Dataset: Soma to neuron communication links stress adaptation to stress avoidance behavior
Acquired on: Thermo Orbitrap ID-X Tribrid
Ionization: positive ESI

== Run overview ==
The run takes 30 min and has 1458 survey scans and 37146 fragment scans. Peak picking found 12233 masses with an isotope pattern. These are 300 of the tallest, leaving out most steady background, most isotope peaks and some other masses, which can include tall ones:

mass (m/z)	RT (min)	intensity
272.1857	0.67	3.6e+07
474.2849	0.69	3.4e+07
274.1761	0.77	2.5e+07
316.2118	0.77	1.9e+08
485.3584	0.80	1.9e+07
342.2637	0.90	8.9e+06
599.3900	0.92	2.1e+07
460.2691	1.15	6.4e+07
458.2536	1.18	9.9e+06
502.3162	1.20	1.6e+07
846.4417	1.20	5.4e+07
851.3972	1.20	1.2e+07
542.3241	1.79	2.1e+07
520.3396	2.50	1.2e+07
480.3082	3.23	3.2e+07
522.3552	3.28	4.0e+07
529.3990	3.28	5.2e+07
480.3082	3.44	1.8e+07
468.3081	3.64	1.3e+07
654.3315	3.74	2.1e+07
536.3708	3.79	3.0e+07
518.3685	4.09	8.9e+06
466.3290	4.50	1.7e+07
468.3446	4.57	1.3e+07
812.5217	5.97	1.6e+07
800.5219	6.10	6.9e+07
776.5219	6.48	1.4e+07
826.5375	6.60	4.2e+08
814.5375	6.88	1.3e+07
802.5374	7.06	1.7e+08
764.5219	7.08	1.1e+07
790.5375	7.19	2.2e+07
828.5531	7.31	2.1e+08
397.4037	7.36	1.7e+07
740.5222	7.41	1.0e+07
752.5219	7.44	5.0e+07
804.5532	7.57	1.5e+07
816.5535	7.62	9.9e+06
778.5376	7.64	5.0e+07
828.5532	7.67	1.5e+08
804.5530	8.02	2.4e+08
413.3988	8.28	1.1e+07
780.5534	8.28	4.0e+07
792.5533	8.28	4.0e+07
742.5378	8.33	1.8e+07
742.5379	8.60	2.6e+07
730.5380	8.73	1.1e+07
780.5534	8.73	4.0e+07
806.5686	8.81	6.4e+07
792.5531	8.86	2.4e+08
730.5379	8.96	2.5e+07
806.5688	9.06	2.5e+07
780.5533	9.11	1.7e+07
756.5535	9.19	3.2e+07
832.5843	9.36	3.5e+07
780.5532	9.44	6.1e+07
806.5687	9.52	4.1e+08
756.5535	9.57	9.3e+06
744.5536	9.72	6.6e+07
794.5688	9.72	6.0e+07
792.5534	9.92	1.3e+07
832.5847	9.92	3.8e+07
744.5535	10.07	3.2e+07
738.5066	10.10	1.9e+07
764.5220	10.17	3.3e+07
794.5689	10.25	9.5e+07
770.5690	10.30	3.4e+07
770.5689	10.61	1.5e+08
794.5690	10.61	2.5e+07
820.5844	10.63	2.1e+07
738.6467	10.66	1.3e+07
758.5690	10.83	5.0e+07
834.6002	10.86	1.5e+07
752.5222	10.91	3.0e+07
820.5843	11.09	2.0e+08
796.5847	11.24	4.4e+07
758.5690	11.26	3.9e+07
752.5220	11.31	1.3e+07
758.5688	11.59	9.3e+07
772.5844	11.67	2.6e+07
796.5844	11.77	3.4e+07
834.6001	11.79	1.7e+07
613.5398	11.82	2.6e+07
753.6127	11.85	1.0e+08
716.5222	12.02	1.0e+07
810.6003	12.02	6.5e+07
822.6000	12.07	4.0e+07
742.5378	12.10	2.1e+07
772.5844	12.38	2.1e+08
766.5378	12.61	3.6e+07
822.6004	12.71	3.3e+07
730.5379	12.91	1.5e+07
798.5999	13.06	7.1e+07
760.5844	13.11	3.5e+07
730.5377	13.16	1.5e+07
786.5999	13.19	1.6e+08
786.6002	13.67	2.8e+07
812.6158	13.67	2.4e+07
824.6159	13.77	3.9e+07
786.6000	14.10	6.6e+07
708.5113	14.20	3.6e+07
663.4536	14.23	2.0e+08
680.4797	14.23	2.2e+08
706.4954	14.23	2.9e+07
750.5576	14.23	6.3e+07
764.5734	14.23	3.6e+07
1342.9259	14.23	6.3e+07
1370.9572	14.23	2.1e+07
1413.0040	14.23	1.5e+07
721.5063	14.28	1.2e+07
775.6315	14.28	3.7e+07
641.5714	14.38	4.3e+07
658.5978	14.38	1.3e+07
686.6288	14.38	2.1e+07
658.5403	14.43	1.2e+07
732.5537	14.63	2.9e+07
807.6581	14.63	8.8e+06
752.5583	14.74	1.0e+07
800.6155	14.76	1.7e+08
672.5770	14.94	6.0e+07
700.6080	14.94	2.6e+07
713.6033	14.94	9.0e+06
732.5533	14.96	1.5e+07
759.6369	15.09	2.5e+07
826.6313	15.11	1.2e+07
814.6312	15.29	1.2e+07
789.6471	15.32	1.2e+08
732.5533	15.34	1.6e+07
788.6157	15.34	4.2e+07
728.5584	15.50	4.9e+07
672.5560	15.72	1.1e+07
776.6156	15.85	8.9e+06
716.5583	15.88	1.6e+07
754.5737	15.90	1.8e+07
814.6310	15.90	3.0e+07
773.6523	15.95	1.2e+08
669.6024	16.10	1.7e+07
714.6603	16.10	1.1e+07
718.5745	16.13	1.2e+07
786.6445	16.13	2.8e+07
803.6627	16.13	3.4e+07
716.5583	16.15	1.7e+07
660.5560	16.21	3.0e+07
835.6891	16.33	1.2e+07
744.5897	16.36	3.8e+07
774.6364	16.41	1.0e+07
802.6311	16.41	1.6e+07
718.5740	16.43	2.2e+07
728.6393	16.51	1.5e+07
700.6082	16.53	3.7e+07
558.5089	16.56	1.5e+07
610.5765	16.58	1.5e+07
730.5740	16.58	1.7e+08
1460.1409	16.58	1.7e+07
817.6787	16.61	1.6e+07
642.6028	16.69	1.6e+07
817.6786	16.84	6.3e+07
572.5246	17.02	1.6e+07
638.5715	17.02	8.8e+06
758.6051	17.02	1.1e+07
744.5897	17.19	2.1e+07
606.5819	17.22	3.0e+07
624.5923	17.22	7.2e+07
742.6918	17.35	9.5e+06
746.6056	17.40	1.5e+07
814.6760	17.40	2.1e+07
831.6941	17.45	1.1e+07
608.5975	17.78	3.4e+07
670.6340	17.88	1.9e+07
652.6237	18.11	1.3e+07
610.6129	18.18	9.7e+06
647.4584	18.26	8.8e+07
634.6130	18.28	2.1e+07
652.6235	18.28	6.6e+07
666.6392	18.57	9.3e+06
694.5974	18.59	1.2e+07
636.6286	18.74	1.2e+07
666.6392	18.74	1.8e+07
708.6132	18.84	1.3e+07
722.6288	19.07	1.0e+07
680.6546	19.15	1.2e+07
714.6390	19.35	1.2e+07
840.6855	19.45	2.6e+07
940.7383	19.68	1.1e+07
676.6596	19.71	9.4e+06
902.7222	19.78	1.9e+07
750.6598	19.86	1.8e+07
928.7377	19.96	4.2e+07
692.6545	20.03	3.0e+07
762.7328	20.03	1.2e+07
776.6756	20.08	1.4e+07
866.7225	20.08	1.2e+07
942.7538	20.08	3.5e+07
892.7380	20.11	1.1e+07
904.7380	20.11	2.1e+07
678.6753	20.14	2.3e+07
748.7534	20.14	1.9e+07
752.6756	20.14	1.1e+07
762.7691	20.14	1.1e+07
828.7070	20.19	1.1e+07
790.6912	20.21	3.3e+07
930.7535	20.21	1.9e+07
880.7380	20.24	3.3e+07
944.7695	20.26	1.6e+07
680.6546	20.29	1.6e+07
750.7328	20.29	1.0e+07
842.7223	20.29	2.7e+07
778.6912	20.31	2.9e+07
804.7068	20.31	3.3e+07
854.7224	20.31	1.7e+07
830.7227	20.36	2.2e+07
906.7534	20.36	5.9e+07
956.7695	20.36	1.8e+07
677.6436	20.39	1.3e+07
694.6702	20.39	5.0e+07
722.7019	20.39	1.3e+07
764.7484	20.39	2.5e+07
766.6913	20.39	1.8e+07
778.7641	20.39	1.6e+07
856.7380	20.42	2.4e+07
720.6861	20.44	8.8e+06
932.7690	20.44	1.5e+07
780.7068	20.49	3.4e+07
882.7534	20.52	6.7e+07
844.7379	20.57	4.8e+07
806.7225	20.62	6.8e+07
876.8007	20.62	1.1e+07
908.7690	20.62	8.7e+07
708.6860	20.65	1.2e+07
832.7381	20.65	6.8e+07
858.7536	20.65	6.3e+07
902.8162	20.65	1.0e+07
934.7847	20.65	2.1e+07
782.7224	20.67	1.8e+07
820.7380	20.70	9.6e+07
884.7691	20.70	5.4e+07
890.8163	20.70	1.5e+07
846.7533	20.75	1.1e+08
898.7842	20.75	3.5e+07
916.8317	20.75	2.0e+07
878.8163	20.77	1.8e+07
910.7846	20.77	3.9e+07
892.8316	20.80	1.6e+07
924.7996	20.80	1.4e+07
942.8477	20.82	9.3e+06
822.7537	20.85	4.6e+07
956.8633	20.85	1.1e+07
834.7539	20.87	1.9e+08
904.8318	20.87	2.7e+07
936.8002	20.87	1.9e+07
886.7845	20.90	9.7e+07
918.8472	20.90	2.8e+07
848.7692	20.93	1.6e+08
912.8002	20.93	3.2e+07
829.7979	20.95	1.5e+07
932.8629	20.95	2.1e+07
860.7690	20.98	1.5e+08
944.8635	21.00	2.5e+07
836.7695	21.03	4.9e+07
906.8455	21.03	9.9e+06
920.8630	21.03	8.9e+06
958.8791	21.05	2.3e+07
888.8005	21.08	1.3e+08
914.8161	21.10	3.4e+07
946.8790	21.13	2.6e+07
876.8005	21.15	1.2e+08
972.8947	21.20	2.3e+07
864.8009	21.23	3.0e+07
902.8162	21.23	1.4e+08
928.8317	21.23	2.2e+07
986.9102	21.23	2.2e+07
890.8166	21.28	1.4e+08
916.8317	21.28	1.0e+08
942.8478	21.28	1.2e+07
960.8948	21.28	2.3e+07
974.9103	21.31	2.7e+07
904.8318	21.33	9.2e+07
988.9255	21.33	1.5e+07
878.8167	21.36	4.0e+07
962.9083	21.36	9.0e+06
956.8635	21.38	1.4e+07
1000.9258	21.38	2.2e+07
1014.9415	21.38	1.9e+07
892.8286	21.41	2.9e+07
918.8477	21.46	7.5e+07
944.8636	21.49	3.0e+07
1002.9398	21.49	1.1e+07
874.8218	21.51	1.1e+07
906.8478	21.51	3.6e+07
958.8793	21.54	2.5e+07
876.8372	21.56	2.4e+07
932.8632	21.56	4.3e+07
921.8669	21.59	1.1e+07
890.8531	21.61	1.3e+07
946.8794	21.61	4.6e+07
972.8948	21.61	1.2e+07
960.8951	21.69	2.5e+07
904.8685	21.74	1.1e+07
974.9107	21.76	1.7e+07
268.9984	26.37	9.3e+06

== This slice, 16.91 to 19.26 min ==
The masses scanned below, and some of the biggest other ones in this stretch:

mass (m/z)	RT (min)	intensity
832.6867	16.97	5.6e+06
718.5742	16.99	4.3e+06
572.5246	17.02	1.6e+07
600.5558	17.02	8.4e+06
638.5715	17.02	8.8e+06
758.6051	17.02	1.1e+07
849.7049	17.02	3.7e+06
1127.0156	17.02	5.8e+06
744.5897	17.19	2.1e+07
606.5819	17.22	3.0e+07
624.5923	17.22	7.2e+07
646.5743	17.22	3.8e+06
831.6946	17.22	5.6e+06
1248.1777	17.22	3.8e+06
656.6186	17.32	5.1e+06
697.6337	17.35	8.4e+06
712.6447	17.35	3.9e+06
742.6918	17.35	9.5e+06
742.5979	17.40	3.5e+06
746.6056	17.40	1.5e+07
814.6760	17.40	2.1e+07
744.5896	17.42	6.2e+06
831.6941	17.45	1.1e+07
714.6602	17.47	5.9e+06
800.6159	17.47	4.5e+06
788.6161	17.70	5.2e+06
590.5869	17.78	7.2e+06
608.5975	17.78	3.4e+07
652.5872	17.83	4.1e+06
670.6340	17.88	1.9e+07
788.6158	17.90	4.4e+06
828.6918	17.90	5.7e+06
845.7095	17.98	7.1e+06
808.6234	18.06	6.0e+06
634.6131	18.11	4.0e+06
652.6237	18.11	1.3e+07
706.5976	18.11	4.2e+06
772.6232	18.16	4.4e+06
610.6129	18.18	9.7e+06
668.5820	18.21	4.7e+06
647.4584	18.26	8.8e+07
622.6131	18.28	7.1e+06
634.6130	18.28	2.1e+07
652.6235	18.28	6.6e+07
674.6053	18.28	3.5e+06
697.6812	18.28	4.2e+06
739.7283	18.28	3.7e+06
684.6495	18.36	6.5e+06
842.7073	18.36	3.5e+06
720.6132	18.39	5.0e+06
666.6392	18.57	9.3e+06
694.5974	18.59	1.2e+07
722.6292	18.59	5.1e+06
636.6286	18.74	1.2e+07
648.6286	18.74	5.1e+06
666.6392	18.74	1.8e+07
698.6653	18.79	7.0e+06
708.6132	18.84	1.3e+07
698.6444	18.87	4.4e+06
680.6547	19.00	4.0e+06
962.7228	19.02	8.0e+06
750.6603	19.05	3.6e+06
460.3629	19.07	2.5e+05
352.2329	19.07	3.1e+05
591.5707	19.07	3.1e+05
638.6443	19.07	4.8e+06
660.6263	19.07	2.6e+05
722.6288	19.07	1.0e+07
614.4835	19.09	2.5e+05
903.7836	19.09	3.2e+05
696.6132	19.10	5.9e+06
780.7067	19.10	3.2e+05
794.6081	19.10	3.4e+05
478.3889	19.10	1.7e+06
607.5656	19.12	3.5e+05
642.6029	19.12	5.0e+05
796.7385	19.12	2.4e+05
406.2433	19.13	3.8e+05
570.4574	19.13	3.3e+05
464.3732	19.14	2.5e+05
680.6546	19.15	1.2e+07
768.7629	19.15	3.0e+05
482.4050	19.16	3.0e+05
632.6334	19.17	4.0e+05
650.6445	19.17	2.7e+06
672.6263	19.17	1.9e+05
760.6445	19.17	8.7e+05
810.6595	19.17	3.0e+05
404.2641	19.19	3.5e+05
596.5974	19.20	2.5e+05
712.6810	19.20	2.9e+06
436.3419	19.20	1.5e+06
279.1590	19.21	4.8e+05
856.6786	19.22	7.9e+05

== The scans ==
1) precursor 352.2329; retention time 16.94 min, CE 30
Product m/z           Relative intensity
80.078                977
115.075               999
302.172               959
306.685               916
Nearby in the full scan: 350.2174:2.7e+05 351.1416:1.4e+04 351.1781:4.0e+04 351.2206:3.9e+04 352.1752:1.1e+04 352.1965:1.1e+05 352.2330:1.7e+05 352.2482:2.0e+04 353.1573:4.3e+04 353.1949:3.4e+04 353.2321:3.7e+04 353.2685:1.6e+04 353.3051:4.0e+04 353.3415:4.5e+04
Composition C16H34NO7+; not identified further. This ion alone may not settle the call. Estimated probability 0.91.
Fragment ions:
  115.075 C6H11O2+

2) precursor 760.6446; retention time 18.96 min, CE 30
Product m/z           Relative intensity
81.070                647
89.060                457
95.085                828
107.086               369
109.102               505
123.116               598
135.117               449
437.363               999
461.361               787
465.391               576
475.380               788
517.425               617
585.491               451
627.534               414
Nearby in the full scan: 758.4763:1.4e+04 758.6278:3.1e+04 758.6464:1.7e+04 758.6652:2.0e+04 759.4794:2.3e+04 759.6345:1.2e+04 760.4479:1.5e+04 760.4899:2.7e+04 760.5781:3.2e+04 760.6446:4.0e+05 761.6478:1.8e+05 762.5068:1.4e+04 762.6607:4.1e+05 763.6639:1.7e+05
[M+NH4]+ of TG 44:4, C47H82O6 (rule-based lipid annotation).
Fragment ions:
  627.534 C41H71O4+
  517.425 C33H57O4+
  461.361 C29H49O4+
  437.363 C27H49O4+
  135.117 C10H15+
  123.116 C9H15+
  109.102 C8H13+
  107.086 C8H11+
  95.085 C7H11+
  81.070 C6H9+

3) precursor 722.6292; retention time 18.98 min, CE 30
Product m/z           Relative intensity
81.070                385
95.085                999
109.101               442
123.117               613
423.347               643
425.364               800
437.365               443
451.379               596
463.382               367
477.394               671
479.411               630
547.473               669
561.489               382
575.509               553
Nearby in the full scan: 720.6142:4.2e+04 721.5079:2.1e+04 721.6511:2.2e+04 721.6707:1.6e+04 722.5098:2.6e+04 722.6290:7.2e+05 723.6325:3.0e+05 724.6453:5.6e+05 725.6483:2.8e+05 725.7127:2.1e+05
Level 3: TG 41:2 | C44H80O6 | [M+NH4]+.
Fragment ions:
  477.394 C30H53O4+
  423.347 C26H47O4+
  123.117 C9H15+
  109.101 C8H13+
  95.085 C7H11+
  81.070 C6H9+

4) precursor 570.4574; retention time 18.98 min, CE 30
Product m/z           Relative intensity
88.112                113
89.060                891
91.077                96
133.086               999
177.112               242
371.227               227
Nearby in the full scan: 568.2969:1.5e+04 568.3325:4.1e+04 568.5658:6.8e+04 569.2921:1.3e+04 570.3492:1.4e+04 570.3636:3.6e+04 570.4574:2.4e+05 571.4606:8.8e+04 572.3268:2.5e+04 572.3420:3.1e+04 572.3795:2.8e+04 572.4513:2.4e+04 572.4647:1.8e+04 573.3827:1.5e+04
Ion C29H64NO9+, likely [M+NH4]+ of C29H60O9; structure open. Estimated probability 0.95. Likely class: Organooxygen compounds.
Fragment ions:
  371.227 C16H35O9+
  177.112 C8H17O4+
  133.086 C6H13O3+
  89.060 C4H9O2+
Candidates for C29H60O9 [M+NH4]+, with the chance of each:
  CCCCCCCCCCCC(C)OCCOCCOCCOCCOCCOCCOCCOCCO: 26%
  CCCCCCCCCCCCCOCCOCCOCCOCCOCCOCCOCCOCCO: 14%
  CCCCCCCCCCC(CC)OCCOCCOCCOCCOCCOCCOCCOCCO (in silico): 4%
  CCCCCCC(CCCCCC)OCCOCCOCCOCCOCCOCCOCCOCCO (in silico): 3%
  other: 53%

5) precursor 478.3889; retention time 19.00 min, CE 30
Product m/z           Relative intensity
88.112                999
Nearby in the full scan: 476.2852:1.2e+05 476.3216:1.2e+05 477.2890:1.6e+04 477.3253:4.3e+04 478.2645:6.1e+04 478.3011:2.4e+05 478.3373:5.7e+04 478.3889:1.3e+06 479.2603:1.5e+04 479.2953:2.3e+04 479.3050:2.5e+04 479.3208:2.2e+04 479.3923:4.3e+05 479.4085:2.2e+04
Composition C29H52NO4+; not identified further. Estimated probability 0.97.
Fragment ions:
  88.112 C5H14N+

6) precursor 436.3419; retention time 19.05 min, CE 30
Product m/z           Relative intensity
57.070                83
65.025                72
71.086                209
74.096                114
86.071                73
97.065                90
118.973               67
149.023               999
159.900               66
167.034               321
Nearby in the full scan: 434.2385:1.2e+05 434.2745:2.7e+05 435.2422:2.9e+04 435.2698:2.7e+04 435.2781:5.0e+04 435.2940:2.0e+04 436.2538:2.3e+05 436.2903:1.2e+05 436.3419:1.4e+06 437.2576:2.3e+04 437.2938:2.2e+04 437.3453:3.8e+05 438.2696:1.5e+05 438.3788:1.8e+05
Ion C26H46NO4+, likely [M+NH4]+ of C26H42O4; structure open. Estimated probability 0.94. Likely class: Benzene and substituted derivatives.
Fragment ions:
  167.034 C8H7O4+
  149.023 C8H5O3+
  97.065 C6H9O+
  71.086 C5H11+
  57.070 C4H9+

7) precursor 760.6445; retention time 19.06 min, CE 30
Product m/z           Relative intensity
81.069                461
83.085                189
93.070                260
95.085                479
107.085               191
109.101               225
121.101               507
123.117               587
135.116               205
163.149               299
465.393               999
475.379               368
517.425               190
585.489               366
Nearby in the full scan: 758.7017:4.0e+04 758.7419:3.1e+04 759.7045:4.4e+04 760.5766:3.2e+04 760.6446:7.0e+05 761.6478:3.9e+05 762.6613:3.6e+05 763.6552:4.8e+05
Composition C47H86NO6+; not identified further. Estimated probability 0.99. Likely class: Glycerolipids.
Fragment ions:
  517.425 C33H57O4+
  465.393 C29H53O4+
  163.149 C12H19+
  135.116 C10H15+
  123.117 C9H15+
  121.101 C9H13+
  109.101 C8H13+
  107.085 C8H11+
  95.085 C7H11+
  93.070 C7H9+
  83.085 C6H11+
  81.069 C6H9+

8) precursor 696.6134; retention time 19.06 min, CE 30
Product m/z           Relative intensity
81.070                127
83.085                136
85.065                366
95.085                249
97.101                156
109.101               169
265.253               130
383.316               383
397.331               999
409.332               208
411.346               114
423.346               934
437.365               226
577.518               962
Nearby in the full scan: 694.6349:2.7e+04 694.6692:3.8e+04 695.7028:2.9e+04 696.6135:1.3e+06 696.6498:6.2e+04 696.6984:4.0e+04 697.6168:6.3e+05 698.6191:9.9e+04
[M+NH4]+ of TG 39:1, C42H78O6 (rule-based lipid annotation).
Fragment ions:
  577.518 C37H69O4+
  423.346 C26H47O4+
  411.346 C25H47O4+
  397.331 C24H45O4+
  383.316 C23H43O4+
  265.253 C18H33O+
  109.101 C8H13+
  97.101 C7H13+
  95.085 C7H11+
  85.065 C5H9O+
  83.085 C6H11+
  81.070 C6H9+

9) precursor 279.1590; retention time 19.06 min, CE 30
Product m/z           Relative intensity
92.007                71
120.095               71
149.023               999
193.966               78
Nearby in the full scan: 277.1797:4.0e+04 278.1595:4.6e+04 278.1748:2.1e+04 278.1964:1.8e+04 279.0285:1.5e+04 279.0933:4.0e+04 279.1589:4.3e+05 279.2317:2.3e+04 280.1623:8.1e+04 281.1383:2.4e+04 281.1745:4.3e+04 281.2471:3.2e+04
Composition C16H23O4+; not identified further. Estimated probability 0.91. Likely class: Benzene and substituted derivatives.
Fragment ions:
  149.023 C8H5O3+
Candidates for C16H22O4 [M+H]+, with the chance of each:
  Dibutyl phthalate, CCCCOC(=O)c1ccccc1C(=O)OCCCC: 26%
  Octyl hydrogen phthalate, CCCCCCCCOC(=O)c1ccccc1C(=O)O: 5%
  Diisobutyl phthalate, CC(C)COC(=O)c1ccccc1C(=O)OCC(C)C: 5%
  other: 64%

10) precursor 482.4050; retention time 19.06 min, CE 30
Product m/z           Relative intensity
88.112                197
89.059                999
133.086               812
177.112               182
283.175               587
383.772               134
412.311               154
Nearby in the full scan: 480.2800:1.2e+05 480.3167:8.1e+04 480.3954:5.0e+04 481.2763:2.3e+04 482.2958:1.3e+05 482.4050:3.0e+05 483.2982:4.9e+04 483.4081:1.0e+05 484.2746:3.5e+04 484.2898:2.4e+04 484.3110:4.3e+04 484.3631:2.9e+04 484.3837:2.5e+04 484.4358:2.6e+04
Ion C25H56NO7+, likely [M+NH4]+ of C25H52O7; structure open. Estimated probability 0.93. Likely class: Organooxygen compounds.
Fragment ions:
  283.175 C12H27O7+
Candidates for C25H52O7 [M+NH4]+, with the chance of each:
  CCCCCCCCCCCCCOCCOCCOCCOCCOCCOCCO: 28%
  CCCCCCCCCCCC(C)OCCOCCOCCOCCOCCOCCO (in silico): 6%
  other: 66%

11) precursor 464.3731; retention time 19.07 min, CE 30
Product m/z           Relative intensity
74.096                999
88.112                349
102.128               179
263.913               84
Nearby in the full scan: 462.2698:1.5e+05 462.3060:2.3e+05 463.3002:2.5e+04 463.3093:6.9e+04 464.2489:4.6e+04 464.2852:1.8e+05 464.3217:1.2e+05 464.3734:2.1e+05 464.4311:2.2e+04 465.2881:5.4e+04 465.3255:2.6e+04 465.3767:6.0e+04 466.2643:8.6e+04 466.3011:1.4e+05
Composition C28H50NO4+; not identified further. Estimated probability 0.98.
Fragment ions:
  102.128 C6H16N+
  88.112 C5H14N+
  74.096 C4H12N+

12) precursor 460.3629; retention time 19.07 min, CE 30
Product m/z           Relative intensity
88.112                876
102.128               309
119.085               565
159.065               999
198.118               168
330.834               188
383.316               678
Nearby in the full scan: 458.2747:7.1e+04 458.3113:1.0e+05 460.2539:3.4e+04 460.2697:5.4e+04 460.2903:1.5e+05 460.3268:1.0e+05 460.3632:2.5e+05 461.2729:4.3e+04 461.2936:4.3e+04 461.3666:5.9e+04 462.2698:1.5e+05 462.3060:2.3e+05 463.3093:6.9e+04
Composition C25H50NO6+; not identified further. Estimated probability 0.96.
Fragment ions:
  159.065 C7H11O4+
  119.085 C9H11+

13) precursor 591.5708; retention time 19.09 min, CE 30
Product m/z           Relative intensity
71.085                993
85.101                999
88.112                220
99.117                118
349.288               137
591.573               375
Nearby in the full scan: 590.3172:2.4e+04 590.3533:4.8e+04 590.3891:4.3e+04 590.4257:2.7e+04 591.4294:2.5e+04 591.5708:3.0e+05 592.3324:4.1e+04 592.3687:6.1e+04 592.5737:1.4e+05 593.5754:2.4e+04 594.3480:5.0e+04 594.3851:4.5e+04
Fragments with one fitting formula: 99.117 C7H15+, 85.101 C6H13+, 71.085 C5H11+.

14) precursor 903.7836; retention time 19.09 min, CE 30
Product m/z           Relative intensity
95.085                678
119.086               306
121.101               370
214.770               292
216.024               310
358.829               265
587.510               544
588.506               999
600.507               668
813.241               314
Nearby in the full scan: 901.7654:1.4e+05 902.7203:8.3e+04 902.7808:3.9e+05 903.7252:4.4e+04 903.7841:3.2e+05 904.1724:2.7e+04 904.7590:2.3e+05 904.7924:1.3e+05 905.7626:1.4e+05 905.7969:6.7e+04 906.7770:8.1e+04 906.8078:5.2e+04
Composition C56H104NO7+; not identified further. What was isolated is the M+1 isotope of that ion.

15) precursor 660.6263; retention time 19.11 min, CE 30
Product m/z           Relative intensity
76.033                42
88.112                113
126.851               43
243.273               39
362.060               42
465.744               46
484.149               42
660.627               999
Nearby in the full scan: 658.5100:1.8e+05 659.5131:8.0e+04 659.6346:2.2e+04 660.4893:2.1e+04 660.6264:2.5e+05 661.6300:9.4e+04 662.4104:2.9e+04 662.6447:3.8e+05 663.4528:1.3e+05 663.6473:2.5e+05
Composition C41H83NNaO3+; not identified further. This ion alone may not settle the call.

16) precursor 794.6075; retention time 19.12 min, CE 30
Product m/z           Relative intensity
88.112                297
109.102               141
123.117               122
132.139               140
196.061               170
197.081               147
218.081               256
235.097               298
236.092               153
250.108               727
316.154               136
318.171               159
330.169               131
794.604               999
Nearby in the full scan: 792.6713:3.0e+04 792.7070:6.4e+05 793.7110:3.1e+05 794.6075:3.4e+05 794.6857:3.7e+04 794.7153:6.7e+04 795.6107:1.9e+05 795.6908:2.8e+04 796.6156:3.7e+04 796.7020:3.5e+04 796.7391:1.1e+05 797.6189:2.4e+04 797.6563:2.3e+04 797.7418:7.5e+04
Fragments with one fitting formula: 123.117 C9H15+, 88.112 C5H14N+.

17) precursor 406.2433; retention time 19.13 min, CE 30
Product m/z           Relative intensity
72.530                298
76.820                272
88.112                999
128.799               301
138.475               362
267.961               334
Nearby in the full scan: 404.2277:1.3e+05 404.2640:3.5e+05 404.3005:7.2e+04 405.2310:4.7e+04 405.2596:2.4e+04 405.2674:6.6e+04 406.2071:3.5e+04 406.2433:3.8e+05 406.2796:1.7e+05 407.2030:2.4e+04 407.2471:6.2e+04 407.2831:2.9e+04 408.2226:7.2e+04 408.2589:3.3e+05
Best ion formula, uncertain: C19H36NO8+. This scan alone may not settle the call. Much of the strong signal is not assigned to this ion.

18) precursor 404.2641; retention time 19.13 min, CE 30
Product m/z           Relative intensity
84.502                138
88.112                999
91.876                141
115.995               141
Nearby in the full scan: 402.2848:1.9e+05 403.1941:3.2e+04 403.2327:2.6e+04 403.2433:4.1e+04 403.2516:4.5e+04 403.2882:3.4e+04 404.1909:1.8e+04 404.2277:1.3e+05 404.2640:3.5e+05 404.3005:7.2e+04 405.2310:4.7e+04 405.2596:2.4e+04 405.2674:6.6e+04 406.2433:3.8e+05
Best ion formula, uncertain: C20H38NO7+. This ion alone may not settle the call. Estimated probability 0.66.
Fragment ions:
  88.112 C5H14N+

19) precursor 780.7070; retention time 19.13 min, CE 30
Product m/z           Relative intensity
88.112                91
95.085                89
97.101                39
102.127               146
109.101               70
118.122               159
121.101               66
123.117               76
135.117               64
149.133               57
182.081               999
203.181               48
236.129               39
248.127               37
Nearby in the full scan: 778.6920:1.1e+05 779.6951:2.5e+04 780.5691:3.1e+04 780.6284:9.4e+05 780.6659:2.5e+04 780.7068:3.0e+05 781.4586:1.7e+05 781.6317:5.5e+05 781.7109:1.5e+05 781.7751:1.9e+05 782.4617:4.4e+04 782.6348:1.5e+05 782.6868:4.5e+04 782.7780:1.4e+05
Best ion formula, uncertain: C48H94NO6+. This scan alone may not settle the call. Estimated probability 0.77. The spectrum may be mixed.
Fragment ions:
  182.081 C9H12NO3+
  149.133 C11H17+
  135.117 C10H15+
  123.117 C9H15+
  121.101 C9H13+
  109.101 C8H13+
  95.085 C7H11+

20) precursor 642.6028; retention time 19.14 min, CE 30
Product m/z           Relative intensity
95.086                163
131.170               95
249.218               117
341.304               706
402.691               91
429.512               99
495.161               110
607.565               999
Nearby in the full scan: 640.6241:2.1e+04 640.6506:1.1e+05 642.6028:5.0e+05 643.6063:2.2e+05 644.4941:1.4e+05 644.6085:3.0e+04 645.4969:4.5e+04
The fragments point to diacylglycerol: DG 18:0_18:0, C39H76O5, [M+NH4]+.
Fragment ions:
  607.565 C39H75O4+ (loss of H2O + NH3)
  341.304 C21H41O3+
  95.086 C7H11+

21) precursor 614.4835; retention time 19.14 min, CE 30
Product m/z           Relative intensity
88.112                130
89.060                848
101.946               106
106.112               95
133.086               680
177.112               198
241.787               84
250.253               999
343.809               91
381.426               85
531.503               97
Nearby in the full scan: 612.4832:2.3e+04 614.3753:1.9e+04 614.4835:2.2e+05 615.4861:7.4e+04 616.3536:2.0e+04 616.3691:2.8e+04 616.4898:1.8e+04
Best ion formula, uncertain: C31H68NO10+. Estimated probability 0.69.
Fragment ions:
  250.253 C17H32N+
  177.112 C8H17O4+
  133.086 C6H13O3+
  89.060 C4H9O2+

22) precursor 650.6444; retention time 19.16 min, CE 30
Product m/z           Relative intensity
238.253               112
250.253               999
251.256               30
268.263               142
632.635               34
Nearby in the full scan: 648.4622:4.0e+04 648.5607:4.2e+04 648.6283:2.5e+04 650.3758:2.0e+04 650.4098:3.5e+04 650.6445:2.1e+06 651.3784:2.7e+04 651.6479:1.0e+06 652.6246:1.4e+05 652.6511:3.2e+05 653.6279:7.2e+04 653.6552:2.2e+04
Composition C42H84NO3+; not identified further. Estimated probability 1.00. Likely class: Sphingolipids.
Fragment ions:
  268.263 C17H34NO+
  250.253 C17H32N+
  238.253 C16H32N+

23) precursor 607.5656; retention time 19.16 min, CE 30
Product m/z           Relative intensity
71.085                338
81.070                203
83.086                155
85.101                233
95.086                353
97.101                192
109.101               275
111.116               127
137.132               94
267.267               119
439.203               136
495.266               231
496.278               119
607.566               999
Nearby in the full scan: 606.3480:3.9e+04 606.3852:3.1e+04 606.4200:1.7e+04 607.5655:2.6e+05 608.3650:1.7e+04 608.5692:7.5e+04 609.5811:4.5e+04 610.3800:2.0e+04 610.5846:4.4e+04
Comes out with scan 20, which has this ion among its fragments, so it may be a piece broken off in the ion source. Going by this scan only: Composition C39H75O4+; not identified further. Estimated probability 1.00. Likely class: Glycerolipids.
Fragment ions:
  607.566 precursor
  267.267 C18H35O+
  137.132 C10H17+
  111.116 C8H15+
  109.101 C8H13+
  97.101 C7H13+
  95.086 C7H11+
  85.101 C6H13+
  83.086 C6H11+
  81.070 C6H9+
  71.085 C5H11+

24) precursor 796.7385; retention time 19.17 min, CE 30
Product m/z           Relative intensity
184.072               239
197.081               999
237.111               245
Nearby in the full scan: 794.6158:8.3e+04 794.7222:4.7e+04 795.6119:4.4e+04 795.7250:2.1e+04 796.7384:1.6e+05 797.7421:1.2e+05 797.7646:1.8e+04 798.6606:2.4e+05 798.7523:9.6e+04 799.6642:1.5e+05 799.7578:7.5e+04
Composition C49H98NO6+; not identified further. Estimated probability 0.94.
Fragment ions:
  237.111 C13H17O4+
  197.081 C10H13O4+

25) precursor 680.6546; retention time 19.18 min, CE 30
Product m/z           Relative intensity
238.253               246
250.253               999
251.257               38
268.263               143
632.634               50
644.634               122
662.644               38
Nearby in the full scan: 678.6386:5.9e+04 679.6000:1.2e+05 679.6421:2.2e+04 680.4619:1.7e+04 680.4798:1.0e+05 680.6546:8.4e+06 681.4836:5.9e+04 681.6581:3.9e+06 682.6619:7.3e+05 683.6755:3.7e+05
Ion C43H86NO4+, likely [M+H]+ of C43H85NO4; structure open. Estimated probability 0.99. Likely class: Sphingolipids.
Fragment ions:
  644.634 C43H82NO2+ (loss of 2 H2O)
  632.634 C42H82NO2+ (loss of CH4O2)
  268.263 C17H34NO+
  250.253 C17H32N+
  238.253 C16H32N+

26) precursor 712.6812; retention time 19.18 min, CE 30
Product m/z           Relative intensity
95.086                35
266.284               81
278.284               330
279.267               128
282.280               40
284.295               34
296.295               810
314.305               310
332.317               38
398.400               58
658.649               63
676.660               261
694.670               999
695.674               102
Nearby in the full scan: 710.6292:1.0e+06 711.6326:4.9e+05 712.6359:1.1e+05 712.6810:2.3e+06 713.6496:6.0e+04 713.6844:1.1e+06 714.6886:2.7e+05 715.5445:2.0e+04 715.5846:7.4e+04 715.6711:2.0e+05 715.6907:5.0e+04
Ion C44H90NO5+, likely [M+H]+ of C44H89NO5; structure open. Estimated probability 0.99. Likely class: Sphingolipids.
Fragment ions:
  694.670 C44H88NO4+ (loss of H2O)
  676.660 C44H86NO3+ (loss of 2 H2O)
  658.649 C44H84NO2+ (loss of 3 H2O)
  314.305 C19H40NO2+
  296.295 C19H38NO+
  279.267 C19H35O+
  278.284 C19H36N+
  266.284 C18H36N+

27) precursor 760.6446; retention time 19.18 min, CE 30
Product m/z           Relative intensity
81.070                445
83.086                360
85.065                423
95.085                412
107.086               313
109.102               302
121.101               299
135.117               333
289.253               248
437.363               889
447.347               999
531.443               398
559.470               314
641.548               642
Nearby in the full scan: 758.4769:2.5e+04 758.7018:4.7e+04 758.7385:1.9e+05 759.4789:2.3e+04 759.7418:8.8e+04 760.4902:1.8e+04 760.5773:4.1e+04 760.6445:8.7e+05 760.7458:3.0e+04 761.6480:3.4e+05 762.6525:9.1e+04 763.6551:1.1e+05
Composition C47H86NO6+; not identified further. Estimated probability 0.97. Likely class: Glycerolipids.
Fragment ions:
  641.548 C42H73O4+
  559.470 C36H63O4+
  447.347 C28H47O4+
  289.253 C20H33O+
  135.117 C10H15+
  121.101 C9H13+
  109.102 C8H13+
  107.086 C8H11+
  95.085 C7H11+
  85.065 C5H9O+
  83.086 C6H11+
  81.070 C6H9+

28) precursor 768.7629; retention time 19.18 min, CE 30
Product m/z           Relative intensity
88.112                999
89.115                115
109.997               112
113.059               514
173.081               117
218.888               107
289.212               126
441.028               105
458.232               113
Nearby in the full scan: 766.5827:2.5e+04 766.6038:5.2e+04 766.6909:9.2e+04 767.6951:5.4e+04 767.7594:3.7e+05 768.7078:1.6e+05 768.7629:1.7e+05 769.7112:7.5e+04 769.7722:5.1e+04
Fragments with one fitting formula: 113.059 C6H9O2+, 88.112 C5H14N+.

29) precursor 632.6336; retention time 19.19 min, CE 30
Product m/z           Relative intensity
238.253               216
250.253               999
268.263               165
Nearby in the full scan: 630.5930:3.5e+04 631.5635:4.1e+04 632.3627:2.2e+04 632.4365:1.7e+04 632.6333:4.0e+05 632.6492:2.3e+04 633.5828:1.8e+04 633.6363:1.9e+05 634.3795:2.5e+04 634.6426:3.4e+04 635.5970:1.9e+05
Elutes with scan 22, and the two masses fit one molecule, C42H83NO3, as [M+H]+ there and [M+H-H2O]+ here. The ion is then C42H82NO2+.
Fragment ions:
  268.263 C17H34NO+
  250.253 C17H32N+
  238.253 C16H32N+

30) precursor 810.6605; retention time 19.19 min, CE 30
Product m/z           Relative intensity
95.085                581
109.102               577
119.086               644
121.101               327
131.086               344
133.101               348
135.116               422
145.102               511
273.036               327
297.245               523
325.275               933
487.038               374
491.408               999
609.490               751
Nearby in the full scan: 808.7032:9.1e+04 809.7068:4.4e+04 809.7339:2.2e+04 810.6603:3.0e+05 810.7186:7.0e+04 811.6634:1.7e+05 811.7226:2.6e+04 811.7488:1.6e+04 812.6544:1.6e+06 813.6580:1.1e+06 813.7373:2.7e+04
Composition C51H88NO6+; not identified further. Estimated probability 1.00. Likely class: Glycerolipids.
Fragment ions:
  491.408 C31H55O4+
  297.245 C21H31N+•
  145.102 C11H13+
  135.116 C10H15+
  133.101 C10H13+
  131.086 C10H11+
  121.101 C9H13+
  119.086 C9H11+
  109.102 C8H13+
  95.085 C7H11+

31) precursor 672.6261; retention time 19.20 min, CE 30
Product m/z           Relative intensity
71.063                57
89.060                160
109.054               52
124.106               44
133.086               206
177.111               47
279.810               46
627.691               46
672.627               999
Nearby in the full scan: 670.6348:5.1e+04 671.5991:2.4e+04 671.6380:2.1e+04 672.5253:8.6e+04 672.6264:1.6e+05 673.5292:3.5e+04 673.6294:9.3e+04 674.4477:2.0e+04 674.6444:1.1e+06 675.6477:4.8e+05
Comes out with scan 22, and together they fit one molecule, C42H83NO3, as [M+H]+ there and [M+Na]+ here. [M+Na]+ of Cer 42:1;O2, C42H83NO3. This ion alone may not settle the call. Estimated probability 0.90.

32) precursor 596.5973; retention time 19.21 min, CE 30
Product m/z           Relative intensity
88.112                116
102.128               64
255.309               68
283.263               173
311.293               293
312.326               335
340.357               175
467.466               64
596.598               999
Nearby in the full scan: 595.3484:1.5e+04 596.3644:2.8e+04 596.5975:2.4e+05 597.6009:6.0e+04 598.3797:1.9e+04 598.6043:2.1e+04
Composition C38H78NO3+; not identified further. Estimated probability 1.00. Likely class: Fatty Acyls.
Fragment ions:
  596.598 precursor
  340.357 C22H46NO+
  312.326 C20H42NO+
  311.293 C20H39O2+
  283.263 C18H35O2+

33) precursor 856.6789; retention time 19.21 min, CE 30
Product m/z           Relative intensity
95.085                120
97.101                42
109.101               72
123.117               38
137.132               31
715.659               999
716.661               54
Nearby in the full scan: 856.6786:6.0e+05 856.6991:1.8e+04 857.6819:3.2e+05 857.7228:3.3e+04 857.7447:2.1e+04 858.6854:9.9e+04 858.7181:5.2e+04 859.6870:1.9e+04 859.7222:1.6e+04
Lipid: PE 44:2 (C49H94NO8P, [M+H]+).
Fragment ions:
  715.659 C47H87O4+
  109.101 C8H13+
  97.101 C7H13+
  95.085 C7H11+

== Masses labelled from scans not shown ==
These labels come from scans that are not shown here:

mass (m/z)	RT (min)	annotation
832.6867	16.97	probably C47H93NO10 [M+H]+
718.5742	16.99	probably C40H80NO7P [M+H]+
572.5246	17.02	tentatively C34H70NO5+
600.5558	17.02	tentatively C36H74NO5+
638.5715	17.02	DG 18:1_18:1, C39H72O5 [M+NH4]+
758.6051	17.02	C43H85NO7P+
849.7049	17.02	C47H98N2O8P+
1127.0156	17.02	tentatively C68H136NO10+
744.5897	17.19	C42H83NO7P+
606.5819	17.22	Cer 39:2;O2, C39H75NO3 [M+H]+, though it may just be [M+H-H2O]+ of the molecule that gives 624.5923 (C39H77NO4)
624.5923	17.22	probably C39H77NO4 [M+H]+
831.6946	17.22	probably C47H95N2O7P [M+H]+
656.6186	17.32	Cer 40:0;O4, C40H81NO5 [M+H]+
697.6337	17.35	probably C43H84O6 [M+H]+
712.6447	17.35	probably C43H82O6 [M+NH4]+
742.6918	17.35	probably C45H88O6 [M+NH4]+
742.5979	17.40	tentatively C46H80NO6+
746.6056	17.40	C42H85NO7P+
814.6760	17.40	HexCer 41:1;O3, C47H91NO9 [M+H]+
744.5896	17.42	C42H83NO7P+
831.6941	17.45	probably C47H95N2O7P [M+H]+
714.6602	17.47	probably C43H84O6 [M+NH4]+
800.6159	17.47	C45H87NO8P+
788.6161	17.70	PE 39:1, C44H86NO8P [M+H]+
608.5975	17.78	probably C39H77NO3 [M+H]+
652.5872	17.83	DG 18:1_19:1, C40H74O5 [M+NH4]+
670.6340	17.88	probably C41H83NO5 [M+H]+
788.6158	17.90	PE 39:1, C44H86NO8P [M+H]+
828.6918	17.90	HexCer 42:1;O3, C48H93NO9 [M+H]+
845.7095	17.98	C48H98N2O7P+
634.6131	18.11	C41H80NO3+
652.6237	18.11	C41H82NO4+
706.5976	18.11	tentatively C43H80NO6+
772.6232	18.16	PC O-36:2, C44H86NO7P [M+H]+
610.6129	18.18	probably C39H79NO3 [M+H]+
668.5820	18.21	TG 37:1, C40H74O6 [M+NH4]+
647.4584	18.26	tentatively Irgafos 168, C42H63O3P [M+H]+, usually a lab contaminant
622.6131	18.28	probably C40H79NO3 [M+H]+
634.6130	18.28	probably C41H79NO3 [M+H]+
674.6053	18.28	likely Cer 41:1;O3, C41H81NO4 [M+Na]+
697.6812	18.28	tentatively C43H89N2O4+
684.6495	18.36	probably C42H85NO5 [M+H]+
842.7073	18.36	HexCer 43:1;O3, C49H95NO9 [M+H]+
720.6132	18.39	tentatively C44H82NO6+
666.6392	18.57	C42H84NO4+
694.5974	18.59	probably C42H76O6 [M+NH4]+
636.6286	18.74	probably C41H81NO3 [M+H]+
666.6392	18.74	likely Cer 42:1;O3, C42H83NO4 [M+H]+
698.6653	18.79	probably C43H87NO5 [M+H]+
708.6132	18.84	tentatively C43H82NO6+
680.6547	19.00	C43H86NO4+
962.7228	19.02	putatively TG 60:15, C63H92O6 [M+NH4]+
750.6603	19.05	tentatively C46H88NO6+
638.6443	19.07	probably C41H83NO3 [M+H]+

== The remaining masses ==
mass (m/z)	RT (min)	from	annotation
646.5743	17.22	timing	probably [M+Na]+ of the molecule that gives 624.5923 (C39H77NO4)
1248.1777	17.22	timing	probably [2M+H]+ of the molecule that gives 624.5923 (C39H77NO4)
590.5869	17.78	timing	probably [M+H-H2O]+ of the molecule that gives 608.5975 (C39H77NO3)
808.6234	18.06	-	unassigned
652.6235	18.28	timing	probably [M+H]+ of the molecule that gives 674.6053 (likely Cer 41:1;O3)
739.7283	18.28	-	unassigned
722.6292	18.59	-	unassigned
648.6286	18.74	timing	probably [M+H-H2O]+ of the molecule that gives 666.6392 (likely Cer 42:1;O3)
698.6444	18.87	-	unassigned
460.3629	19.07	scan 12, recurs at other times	C25H50NO6+ (perhaps background, or a peak's tail)
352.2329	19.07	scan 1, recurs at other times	probably C16H34NO7+ (perhaps background, or a peak's tail)
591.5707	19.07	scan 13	unassigned
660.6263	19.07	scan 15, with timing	probably [M+Na]+ of the molecule that gives 638.6443 (C41H83NO3)
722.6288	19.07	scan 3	TG 41:2, C44H80O6 [M+NH4]+
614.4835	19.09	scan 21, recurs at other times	tentatively C31H68NO10+ (perhaps background, or a peak's tail)
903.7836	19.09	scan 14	perhaps an isotope peak of C56H104NO7+
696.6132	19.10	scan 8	TG 39:1, C42H78O6 [M+NH4]+
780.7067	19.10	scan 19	tentatively C48H94NO6+ (the spectrum may be mixed)
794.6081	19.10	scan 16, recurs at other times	unassigned (perhaps background, or a peak's tail)
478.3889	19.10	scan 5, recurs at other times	C29H52NO4+ (perhaps background, or a peak's tail)
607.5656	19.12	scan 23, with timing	C39H75O4+, probably an in-source fragment of the molecule that gives 642.6029 (DG 18:0_18:0)
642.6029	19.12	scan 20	DG 18:0_18:0, C39H76O5 [M+NH4]+
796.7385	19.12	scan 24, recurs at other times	C49H98NO6+ (perhaps background, or a peak's tail)
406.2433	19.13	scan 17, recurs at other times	tentatively C19H36NO8+ (the spectrum may be mixed) (perhaps background, or a peak's tail)
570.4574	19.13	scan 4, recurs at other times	probably C29H60O9 [M+NH4]+ (perhaps background, or a peak's tail)
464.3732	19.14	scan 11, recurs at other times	C28H50NO4+ (perhaps background, or a peak's tail)
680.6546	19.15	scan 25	probably C43H85NO4 [M+H]+
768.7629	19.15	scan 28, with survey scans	probably an isotope peak of 767.7593
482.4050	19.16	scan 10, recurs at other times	probably C25H52O7 [M+NH4]+ (perhaps background, or a peak's tail)
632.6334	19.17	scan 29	C42H82NO2+
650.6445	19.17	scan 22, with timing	probably [M+H]+ of the molecule that gives 672.6263 (likely Cer 42:1;O2)
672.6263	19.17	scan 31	likely Cer 42:1;O2, C42H83NO3 [M+Na]+
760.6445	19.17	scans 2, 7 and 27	TG 44:4, C47H82O6 [M+NH4]+
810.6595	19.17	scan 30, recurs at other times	C51H88NO6+ (perhaps background, or a peak's tail)
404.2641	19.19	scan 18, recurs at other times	tentatively C20H38NO7+ (perhaps background, or a peak's tail)
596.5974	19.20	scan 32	C38H78NO3+
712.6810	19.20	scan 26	probably C44H89NO5 [M+H]+
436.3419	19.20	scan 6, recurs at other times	probably C26H42O4 [M+NH4]+ (perhaps background, or a peak's tail)
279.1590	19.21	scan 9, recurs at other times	C16H23O4+ (perhaps background, or a peak's tail)
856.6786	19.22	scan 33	PE 44:2, C49H94NO8P [M+H]+

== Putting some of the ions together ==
- At 17.22 min, 3 masses probably come from one molecule, C39H77NO4: 624.5923 [M+H]+, 646.5743 [M+Na]+ and 1248.1777 [2M+H]+.
- At 17.78 min, 2 masses probably come from one molecule, C39H77NO3: 608.5975 [M+H]+ and 590.5869 [M+H-H2O]+.
- At 18.28 min, 2 masses probably come from one molecule, likely Cer 41:1;O3 (C41H81NO4): 674.6053 [M+Na]+ and 652.6235 [M+H]+.
- At 18.74 min, 2 masses probably come from one molecule, likely Cer 42:1;O3 (C42H83NO4): 666.6392 [M+H]+ and 648.6286 [M+H-H2O]+.
- At 19.07 min, 2 masses probably come from one molecule, C41H83NO3: 638.6443 [M+H]+ and 660.6263 [M+Na]+.
- At 19.12 min, 2 masses probably come from one molecule, DG 18:0_18:0 (C39H76O5): 642.6029 [M+NH4]+ and 607.5656 fragment.
- At 19.17 min, 2 masses probably come from one molecule, likely Cer 42:1;O2 (C42H83NO3): 672.6263 [M+Na]+ and 650.6445 [M+H]+.